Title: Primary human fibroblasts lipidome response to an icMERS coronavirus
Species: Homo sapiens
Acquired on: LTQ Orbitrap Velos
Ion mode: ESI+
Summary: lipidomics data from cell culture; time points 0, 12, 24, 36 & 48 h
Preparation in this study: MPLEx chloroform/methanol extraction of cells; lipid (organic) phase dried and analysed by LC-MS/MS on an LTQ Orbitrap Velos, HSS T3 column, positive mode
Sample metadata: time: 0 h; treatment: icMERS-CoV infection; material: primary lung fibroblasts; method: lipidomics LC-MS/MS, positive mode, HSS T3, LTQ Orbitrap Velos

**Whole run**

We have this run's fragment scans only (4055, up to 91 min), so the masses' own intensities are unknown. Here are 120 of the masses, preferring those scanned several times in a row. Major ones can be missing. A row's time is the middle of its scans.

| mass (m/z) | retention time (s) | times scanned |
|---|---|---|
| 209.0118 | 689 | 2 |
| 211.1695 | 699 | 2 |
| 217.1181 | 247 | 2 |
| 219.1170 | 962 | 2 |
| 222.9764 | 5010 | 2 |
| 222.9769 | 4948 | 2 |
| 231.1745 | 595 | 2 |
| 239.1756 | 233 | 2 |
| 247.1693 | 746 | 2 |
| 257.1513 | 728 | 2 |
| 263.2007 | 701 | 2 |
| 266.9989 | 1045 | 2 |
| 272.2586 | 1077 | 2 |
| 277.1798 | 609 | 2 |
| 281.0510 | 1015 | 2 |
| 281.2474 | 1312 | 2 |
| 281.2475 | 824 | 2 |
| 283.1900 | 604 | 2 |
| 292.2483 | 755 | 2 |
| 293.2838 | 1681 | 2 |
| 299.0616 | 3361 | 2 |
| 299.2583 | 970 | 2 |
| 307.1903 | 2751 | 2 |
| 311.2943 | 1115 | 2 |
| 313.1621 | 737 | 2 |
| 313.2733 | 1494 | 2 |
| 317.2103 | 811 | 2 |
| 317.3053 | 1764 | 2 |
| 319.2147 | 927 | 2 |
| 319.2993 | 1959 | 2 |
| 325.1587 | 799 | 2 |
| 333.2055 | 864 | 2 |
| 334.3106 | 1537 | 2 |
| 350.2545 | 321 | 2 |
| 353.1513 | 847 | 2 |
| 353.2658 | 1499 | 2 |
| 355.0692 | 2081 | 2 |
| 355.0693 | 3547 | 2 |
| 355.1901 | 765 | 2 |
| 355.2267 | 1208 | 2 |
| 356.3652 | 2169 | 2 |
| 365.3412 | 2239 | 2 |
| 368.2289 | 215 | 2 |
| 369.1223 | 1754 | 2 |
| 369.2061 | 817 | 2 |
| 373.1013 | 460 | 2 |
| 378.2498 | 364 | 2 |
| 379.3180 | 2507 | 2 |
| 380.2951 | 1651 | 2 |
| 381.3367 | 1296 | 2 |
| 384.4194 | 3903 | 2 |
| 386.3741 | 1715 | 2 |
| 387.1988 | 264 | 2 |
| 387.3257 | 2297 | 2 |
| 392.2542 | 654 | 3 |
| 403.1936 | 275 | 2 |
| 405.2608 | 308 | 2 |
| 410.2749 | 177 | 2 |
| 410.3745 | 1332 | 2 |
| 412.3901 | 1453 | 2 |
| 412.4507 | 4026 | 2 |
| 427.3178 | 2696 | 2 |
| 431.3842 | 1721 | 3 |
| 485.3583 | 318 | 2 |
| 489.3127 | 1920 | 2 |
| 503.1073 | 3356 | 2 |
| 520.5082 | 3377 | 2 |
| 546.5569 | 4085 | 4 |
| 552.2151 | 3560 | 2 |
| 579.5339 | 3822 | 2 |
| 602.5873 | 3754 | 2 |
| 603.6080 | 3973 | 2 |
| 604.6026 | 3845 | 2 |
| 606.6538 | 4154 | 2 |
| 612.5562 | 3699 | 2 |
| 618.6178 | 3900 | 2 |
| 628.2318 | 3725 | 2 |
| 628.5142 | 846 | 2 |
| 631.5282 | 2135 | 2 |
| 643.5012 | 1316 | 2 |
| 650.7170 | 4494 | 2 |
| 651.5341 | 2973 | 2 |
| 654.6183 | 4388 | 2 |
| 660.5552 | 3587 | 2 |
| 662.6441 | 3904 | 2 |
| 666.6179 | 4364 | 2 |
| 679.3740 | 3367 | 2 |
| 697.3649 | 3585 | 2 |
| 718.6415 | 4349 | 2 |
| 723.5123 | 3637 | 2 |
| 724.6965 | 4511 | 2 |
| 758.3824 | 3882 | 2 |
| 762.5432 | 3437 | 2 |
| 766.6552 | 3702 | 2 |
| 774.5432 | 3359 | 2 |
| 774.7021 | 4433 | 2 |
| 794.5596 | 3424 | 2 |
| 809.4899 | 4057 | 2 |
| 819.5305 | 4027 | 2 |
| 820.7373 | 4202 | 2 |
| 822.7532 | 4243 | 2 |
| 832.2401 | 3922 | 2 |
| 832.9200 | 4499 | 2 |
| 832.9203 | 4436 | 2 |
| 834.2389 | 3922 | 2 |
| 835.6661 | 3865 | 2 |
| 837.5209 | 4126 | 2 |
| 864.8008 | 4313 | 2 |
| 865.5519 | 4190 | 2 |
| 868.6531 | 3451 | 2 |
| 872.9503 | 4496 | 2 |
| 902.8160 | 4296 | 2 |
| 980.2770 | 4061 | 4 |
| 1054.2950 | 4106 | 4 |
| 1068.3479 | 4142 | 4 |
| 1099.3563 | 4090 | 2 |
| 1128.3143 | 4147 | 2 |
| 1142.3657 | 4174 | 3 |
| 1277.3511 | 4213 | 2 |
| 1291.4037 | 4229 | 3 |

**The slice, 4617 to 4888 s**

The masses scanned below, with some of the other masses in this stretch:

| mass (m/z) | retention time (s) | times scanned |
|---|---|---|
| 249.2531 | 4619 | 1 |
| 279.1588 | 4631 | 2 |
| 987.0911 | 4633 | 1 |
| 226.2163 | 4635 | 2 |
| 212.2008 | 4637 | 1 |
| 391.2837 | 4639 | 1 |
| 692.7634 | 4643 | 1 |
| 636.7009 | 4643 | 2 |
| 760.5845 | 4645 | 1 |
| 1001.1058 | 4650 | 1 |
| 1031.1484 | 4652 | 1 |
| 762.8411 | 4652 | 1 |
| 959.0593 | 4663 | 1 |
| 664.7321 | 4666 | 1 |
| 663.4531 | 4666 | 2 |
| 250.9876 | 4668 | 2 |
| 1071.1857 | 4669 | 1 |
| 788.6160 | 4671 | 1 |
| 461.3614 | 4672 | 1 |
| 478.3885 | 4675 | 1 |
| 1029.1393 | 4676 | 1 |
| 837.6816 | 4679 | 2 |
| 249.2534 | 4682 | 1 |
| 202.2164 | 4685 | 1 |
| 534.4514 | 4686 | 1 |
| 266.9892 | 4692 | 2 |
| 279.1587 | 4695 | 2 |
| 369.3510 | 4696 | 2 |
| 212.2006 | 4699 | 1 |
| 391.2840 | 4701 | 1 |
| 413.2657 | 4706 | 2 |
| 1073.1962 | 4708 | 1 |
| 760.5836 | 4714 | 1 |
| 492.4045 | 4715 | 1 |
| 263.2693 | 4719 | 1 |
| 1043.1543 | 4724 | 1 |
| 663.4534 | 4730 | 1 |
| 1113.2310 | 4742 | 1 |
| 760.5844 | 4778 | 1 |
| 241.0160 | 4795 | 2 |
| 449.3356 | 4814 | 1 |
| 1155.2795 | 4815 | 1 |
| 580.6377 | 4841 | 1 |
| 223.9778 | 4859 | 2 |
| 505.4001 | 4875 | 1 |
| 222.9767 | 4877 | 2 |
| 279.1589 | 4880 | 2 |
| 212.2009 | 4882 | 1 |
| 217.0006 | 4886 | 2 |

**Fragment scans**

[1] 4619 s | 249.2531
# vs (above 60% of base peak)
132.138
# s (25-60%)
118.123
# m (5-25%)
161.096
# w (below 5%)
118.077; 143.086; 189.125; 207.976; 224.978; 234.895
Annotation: Low-mass fragments fit 132.138 C7H18NO+, 118.123 C6H16NO+.

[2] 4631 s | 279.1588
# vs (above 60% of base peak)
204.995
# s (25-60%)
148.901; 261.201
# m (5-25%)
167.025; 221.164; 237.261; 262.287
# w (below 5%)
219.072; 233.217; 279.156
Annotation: Ion formula C16H23O4+; adduct and structure open. A better scan would help confirm this. Much of the strong signal is not assigned to this ion.

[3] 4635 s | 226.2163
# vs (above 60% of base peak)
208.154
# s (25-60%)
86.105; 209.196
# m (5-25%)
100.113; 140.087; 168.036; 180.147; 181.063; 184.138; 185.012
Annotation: Ion formula C14H28NO+; adduct and structure open. A better scan would help confirm this. Much of the strong signal is not assigned to this ion.

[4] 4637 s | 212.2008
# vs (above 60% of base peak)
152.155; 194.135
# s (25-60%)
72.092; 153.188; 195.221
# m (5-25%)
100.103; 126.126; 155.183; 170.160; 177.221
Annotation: Tentative composition C13H26NO+. Much of the strong signal is not assigned to this ion.

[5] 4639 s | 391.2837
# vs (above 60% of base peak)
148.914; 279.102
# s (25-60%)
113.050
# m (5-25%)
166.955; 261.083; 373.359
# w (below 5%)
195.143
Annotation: Tentative composition C24H39O4+. A better scan would help confirm this. Much of the strong signal is not assigned to this ion.

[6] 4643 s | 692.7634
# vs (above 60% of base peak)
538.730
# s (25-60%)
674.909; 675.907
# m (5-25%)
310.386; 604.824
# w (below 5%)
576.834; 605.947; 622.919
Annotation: Reads as inorganic or metal-containing ion. A better scan would help confirm this. Confidence 0.77.

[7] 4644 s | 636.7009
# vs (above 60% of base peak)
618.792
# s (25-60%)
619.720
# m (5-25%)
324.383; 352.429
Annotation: Reads as inorganic or metal-containing ion. Confidence 0.80.

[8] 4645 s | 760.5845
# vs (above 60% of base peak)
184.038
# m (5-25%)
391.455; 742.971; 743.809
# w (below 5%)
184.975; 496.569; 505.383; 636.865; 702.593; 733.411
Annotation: Tentative composition C42H83NO8P+. A better scan would help confirm this.

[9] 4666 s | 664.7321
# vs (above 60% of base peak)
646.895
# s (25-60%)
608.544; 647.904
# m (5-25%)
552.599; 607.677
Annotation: Reads as inorganic or metal-containing ion. Confidence 0.80.

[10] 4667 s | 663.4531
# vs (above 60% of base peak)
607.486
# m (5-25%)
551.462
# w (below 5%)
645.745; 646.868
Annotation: Ion formula C42H64O4P+; adduct and structure open. A better scan would help confirm this. Much of the strong signal is not assigned to this ion.

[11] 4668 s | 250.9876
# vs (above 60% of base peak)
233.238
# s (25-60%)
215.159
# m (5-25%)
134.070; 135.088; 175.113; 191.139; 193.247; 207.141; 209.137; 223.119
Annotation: Reads as inorganic or metal-containing ion. A better scan would help confirm this. Confidence 0.78.

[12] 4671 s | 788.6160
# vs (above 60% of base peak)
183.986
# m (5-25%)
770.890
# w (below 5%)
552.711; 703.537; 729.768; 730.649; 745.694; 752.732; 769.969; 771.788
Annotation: Tentative composition C44H87NO8P+. Much of the strong signal is not assigned to this ion.

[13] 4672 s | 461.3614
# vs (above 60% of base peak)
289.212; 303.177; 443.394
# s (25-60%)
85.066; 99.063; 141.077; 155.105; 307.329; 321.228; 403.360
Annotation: Tentative composition C29H49O4+. A better scan would help confirm this. Much of the strong signal is not assigned to this ion.

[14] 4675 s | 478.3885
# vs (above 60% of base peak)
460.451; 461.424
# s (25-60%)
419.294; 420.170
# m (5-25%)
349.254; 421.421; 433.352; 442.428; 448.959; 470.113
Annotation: Tentative composition C29H52NO4+. Much of the strong signal is not assigned to this ion.

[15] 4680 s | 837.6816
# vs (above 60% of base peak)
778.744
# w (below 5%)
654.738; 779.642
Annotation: Ion formula C47H95N2NaO6P+; adduct and structure open. A better scan would help confirm this. Much of the strong signal is not assigned to this ion.

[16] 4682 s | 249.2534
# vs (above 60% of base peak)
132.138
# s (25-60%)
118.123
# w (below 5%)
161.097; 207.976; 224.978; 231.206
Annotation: Low-mass fragments fit 132.138 C7H18NO+, 118.123 C6H16NO+.

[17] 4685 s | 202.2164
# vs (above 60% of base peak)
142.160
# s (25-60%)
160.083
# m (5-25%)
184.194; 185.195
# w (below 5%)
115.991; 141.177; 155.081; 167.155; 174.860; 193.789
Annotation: Tentative composition C12H28NO+.

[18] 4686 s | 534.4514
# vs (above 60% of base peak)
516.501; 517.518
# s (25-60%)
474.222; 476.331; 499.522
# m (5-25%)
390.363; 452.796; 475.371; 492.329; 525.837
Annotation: Tentative composition C33H60NO4+.

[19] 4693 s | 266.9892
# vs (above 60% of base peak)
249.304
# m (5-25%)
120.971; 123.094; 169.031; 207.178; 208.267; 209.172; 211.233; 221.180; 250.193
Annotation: Reads as inorganic or metal-containing ion. A better scan would help confirm this. Confidence 0.78.

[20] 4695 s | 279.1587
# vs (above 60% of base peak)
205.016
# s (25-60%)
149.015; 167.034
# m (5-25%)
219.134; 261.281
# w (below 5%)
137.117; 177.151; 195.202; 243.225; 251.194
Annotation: Ion formula C16H23O4+; adduct and structure open. A better scan would help confirm this. Much of the strong signal is not assigned to this ion.

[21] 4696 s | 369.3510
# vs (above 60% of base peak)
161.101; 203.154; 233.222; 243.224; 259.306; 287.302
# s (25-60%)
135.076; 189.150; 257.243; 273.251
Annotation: Ion formula C27H45+; adduct and structure open. A better scan would help confirm this. Much of the strong signal is not assigned to this ion.

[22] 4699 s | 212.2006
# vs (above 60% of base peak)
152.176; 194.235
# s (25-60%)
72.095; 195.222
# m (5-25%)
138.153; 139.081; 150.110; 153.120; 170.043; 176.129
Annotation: Tentative composition C13H26NO+. Much of the strong signal is not assigned to this ion.

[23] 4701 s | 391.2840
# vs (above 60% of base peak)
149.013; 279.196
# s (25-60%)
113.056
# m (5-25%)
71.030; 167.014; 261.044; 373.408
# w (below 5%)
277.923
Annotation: Likely formula C24H38O4 ([M+H]+, ion C24H39O4+). Much of the strong signal is not assigned to this ion.

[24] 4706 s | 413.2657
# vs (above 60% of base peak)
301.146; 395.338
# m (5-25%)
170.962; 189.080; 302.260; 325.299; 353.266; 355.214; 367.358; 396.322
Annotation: Tentative composition C24H38NaO4+.

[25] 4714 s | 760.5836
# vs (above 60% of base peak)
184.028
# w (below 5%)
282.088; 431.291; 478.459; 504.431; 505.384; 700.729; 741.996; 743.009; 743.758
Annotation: Tentative composition C42H83NO8P+. Confidence 0.79.
Peak formulas, by exact mass: 184.028 = C8H9O3P+•

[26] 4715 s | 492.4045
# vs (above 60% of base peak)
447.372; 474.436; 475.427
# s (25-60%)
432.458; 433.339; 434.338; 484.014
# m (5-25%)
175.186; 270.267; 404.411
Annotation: Tentative composition C30H54NO4+. Much of the strong signal is not assigned to this ion.

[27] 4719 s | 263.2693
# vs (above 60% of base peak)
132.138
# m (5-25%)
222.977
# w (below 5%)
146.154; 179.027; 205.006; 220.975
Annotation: Tentative composition C14H35N2O2+. Confidence 0.81.
Peak formulas, by exact mass: 132.138 = C7H18NO+

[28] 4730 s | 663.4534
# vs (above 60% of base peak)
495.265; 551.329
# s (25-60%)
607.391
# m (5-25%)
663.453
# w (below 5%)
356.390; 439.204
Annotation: [M+H]+ of C42H63O4P, probably Tris(2,4-di-tert-butylphenyl)phosphate, CC(C)(C)c1ccc(OP(=O)(Oc2ccc(C(C)(C)C)cc2C(C)(C)C)Oc2ccc(C(C)(C)C)cc2C(C)(C)C)c(C(C)(C)C)c1. Confidence 0.80.
Peak formulas, by exact mass: 439.204 = C26H32O4P+; 495.265 = C30H40O4P+; 551.329 = C34H48O4P+; 607.391 = C38H56O4P+ (C4H8 lost); 663.453 = precursor
Possible structures for C42H63O4P [M+H]+ (probability): Tris(2,4-di-tert-butylphenyl)phosphate, CC(C)(C)c1ccc(OP(=O)(Oc2ccc(C(C)(C)C)cc2C(C)(C)C)Oc2ccc(C(C)(C)C)cc2C(C)(C)C)c(C(C)(C)C)c1: 80%; tris(3,5-ditert-butylphenyl) phosphate, CC(C)(C)c1cc(OP(=O)(Oc2cc(C(C)(C)C)cc(C(C)(C)C)c2)Oc2cc(C(C)(C)C)cc(C(C)(C)C)c2)cc(C(C)(C)C)c1: 4%; something else: 16%

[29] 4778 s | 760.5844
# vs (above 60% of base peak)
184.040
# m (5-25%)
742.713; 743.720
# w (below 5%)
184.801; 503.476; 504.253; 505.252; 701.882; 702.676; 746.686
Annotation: Likely formula C42H82NO8P ([M+H]+, ion C42H83NO8P+). Confidence 0.75.
Peak formulas, by exact mass: 184.040 = C11H6NO2+

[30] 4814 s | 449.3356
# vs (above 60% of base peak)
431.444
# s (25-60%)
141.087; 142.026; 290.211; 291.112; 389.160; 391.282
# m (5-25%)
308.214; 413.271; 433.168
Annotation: No confident match or formula.

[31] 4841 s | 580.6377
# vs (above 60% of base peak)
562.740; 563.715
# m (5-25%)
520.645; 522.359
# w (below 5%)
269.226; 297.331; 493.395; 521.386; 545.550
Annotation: Reads as inorganic or metal-containing ion. Confidence 0.80.

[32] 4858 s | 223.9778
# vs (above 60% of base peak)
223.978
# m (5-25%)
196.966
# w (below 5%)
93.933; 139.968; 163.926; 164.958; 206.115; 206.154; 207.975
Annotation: Reads as inorganic or metal-containing ion. Confidence 0.80.

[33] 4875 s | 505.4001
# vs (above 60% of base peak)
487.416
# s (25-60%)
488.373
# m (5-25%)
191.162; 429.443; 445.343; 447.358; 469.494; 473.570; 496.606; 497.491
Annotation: Tentative composition C30H53N2O4+.

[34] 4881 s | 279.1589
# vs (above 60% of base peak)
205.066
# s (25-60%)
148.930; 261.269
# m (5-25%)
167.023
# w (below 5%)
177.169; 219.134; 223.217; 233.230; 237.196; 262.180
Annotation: Ion formula C16H23O4+; adduct and structure open. A better scan would help confirm this. Much of the strong signal is not assigned to this ion.

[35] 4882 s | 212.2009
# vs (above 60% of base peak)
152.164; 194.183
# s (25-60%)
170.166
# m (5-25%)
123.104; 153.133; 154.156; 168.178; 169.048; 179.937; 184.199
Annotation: Tentative composition C13H26NO+. Much of the strong signal is not assigned to this ion.

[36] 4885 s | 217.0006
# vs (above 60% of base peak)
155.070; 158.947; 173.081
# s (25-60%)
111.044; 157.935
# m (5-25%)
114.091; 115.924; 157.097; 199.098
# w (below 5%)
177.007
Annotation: Unknown.

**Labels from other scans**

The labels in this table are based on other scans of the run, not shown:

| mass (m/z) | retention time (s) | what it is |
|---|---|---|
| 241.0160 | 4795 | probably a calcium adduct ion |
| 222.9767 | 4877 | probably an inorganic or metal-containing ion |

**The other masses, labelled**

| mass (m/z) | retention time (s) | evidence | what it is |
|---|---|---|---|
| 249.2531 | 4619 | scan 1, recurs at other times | unknown (perhaps background, or a peak's tail) |
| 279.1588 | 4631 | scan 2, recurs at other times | probably C16H23O4+ (the spectrum may be mixed) (perhaps background, or a peak's tail) |
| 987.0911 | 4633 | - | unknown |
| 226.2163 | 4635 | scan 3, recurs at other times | probably C14H28NO+ (the spectrum may be mixed) (perhaps background, or a peak's tail) |
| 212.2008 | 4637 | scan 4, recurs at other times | tentatively C13H26NO+ (the spectrum may be mixed) (perhaps background, or a peak's tail) |
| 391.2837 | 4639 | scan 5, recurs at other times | tentatively C24H39O4+ (the spectrum may be mixed) (perhaps background, or a peak's tail) |
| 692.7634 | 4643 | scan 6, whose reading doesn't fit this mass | unknown |
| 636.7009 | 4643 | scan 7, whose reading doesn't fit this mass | unknown |
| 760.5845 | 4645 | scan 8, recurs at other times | tentatively C42H83NO8P+ (perhaps background, or a peak's tail) |
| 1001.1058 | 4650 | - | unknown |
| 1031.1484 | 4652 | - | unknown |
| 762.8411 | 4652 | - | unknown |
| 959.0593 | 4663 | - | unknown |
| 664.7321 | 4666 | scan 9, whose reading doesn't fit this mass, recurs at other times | unknown (perhaps background, or a peak's tail) |
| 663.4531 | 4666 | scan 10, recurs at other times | probably C42H64O4P+ (the spectrum may be mixed) (perhaps background, or a peak's tail) |
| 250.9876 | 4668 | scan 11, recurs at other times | probably an inorganic or metal-containing ion (perhaps background, or a peak's tail) |
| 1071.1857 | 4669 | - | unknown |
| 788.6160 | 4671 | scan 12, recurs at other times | tentatively C44H87NO8P+ (the spectrum may be mixed) (perhaps background, or a peak's tail) |
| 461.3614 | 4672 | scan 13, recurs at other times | tentatively C29H49O4+ (the spectrum may be mixed) (perhaps background, or a peak's tail) |
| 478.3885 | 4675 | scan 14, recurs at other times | tentatively C29H52NO4+ (the spectrum may be mixed) (perhaps background, or a peak's tail) |
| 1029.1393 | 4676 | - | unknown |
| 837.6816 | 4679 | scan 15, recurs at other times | probably C47H95N2NaO6P+ (the spectrum may be mixed) (perhaps background, or a peak's tail) |
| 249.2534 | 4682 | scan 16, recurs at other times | unknown (perhaps background, or a peak's tail) |
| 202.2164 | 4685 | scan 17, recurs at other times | tentatively C12H28NO+ (perhaps background, or a peak's tail) |
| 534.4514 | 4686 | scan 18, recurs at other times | tentatively C33H60NO4+ (perhaps background, or a peak's tail) |
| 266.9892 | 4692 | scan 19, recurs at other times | probably an inorganic or metal-containing ion (perhaps background, or a peak's tail) |
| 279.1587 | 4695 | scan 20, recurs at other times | probably C16H23O4+ (the spectrum may be mixed) (perhaps background, or a peak's tail) |
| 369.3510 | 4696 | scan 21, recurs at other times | probably C27H45+ (the spectrum may be mixed) (perhaps background, or a peak's tail) |
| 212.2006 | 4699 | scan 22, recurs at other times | tentatively C13H26NO+ (the spectrum may be mixed) (perhaps background, or a peak's tail) |
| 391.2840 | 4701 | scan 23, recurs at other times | probably C24H38O4 [M+H]+ (the spectrum may be mixed) (perhaps background, or a peak's tail) |
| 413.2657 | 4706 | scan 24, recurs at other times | tentatively C24H38NaO4+ (perhaps background, or a peak's tail) |
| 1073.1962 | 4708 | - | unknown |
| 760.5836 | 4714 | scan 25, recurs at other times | tentatively C42H83NO8P+ (perhaps background, or a peak's tail) |
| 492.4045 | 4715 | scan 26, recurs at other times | tentatively C30H54NO4+ (the spectrum may be mixed) (perhaps background, or a peak's tail) |
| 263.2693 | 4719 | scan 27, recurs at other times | tentatively C14H35N2O2+ (perhaps background, or a peak's tail) |
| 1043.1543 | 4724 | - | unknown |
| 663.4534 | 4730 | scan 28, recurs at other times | likely Tris(2,4-di-tert-butylphenyl)phosphate, C42H63O4P [M+H]+, usually a lab contaminant (perhaps background, or a peak's tail) |
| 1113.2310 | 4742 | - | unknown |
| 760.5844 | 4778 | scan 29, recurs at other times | probably C42H82NO8P [M+H]+ (perhaps background, or a peak's tail) |
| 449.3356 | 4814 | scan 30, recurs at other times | unknown (perhaps background, or a peak's tail) |
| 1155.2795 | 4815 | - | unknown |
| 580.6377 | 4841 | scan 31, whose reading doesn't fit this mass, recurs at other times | unknown (perhaps background, or a peak's tail) |
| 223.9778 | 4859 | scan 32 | probably an inorganic or metal-containing ion |
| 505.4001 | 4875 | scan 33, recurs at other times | tentatively C30H53N2O4+ (perhaps background, or a peak's tail) |
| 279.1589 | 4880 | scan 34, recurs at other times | probably C16H23O4+ (the spectrum may be mixed) (perhaps background, or a peak's tail) |
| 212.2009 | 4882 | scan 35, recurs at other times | tentatively C13H26NO+ (the spectrum may be mixed) (perhaps background, or a peak's tail) |
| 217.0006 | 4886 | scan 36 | unknown |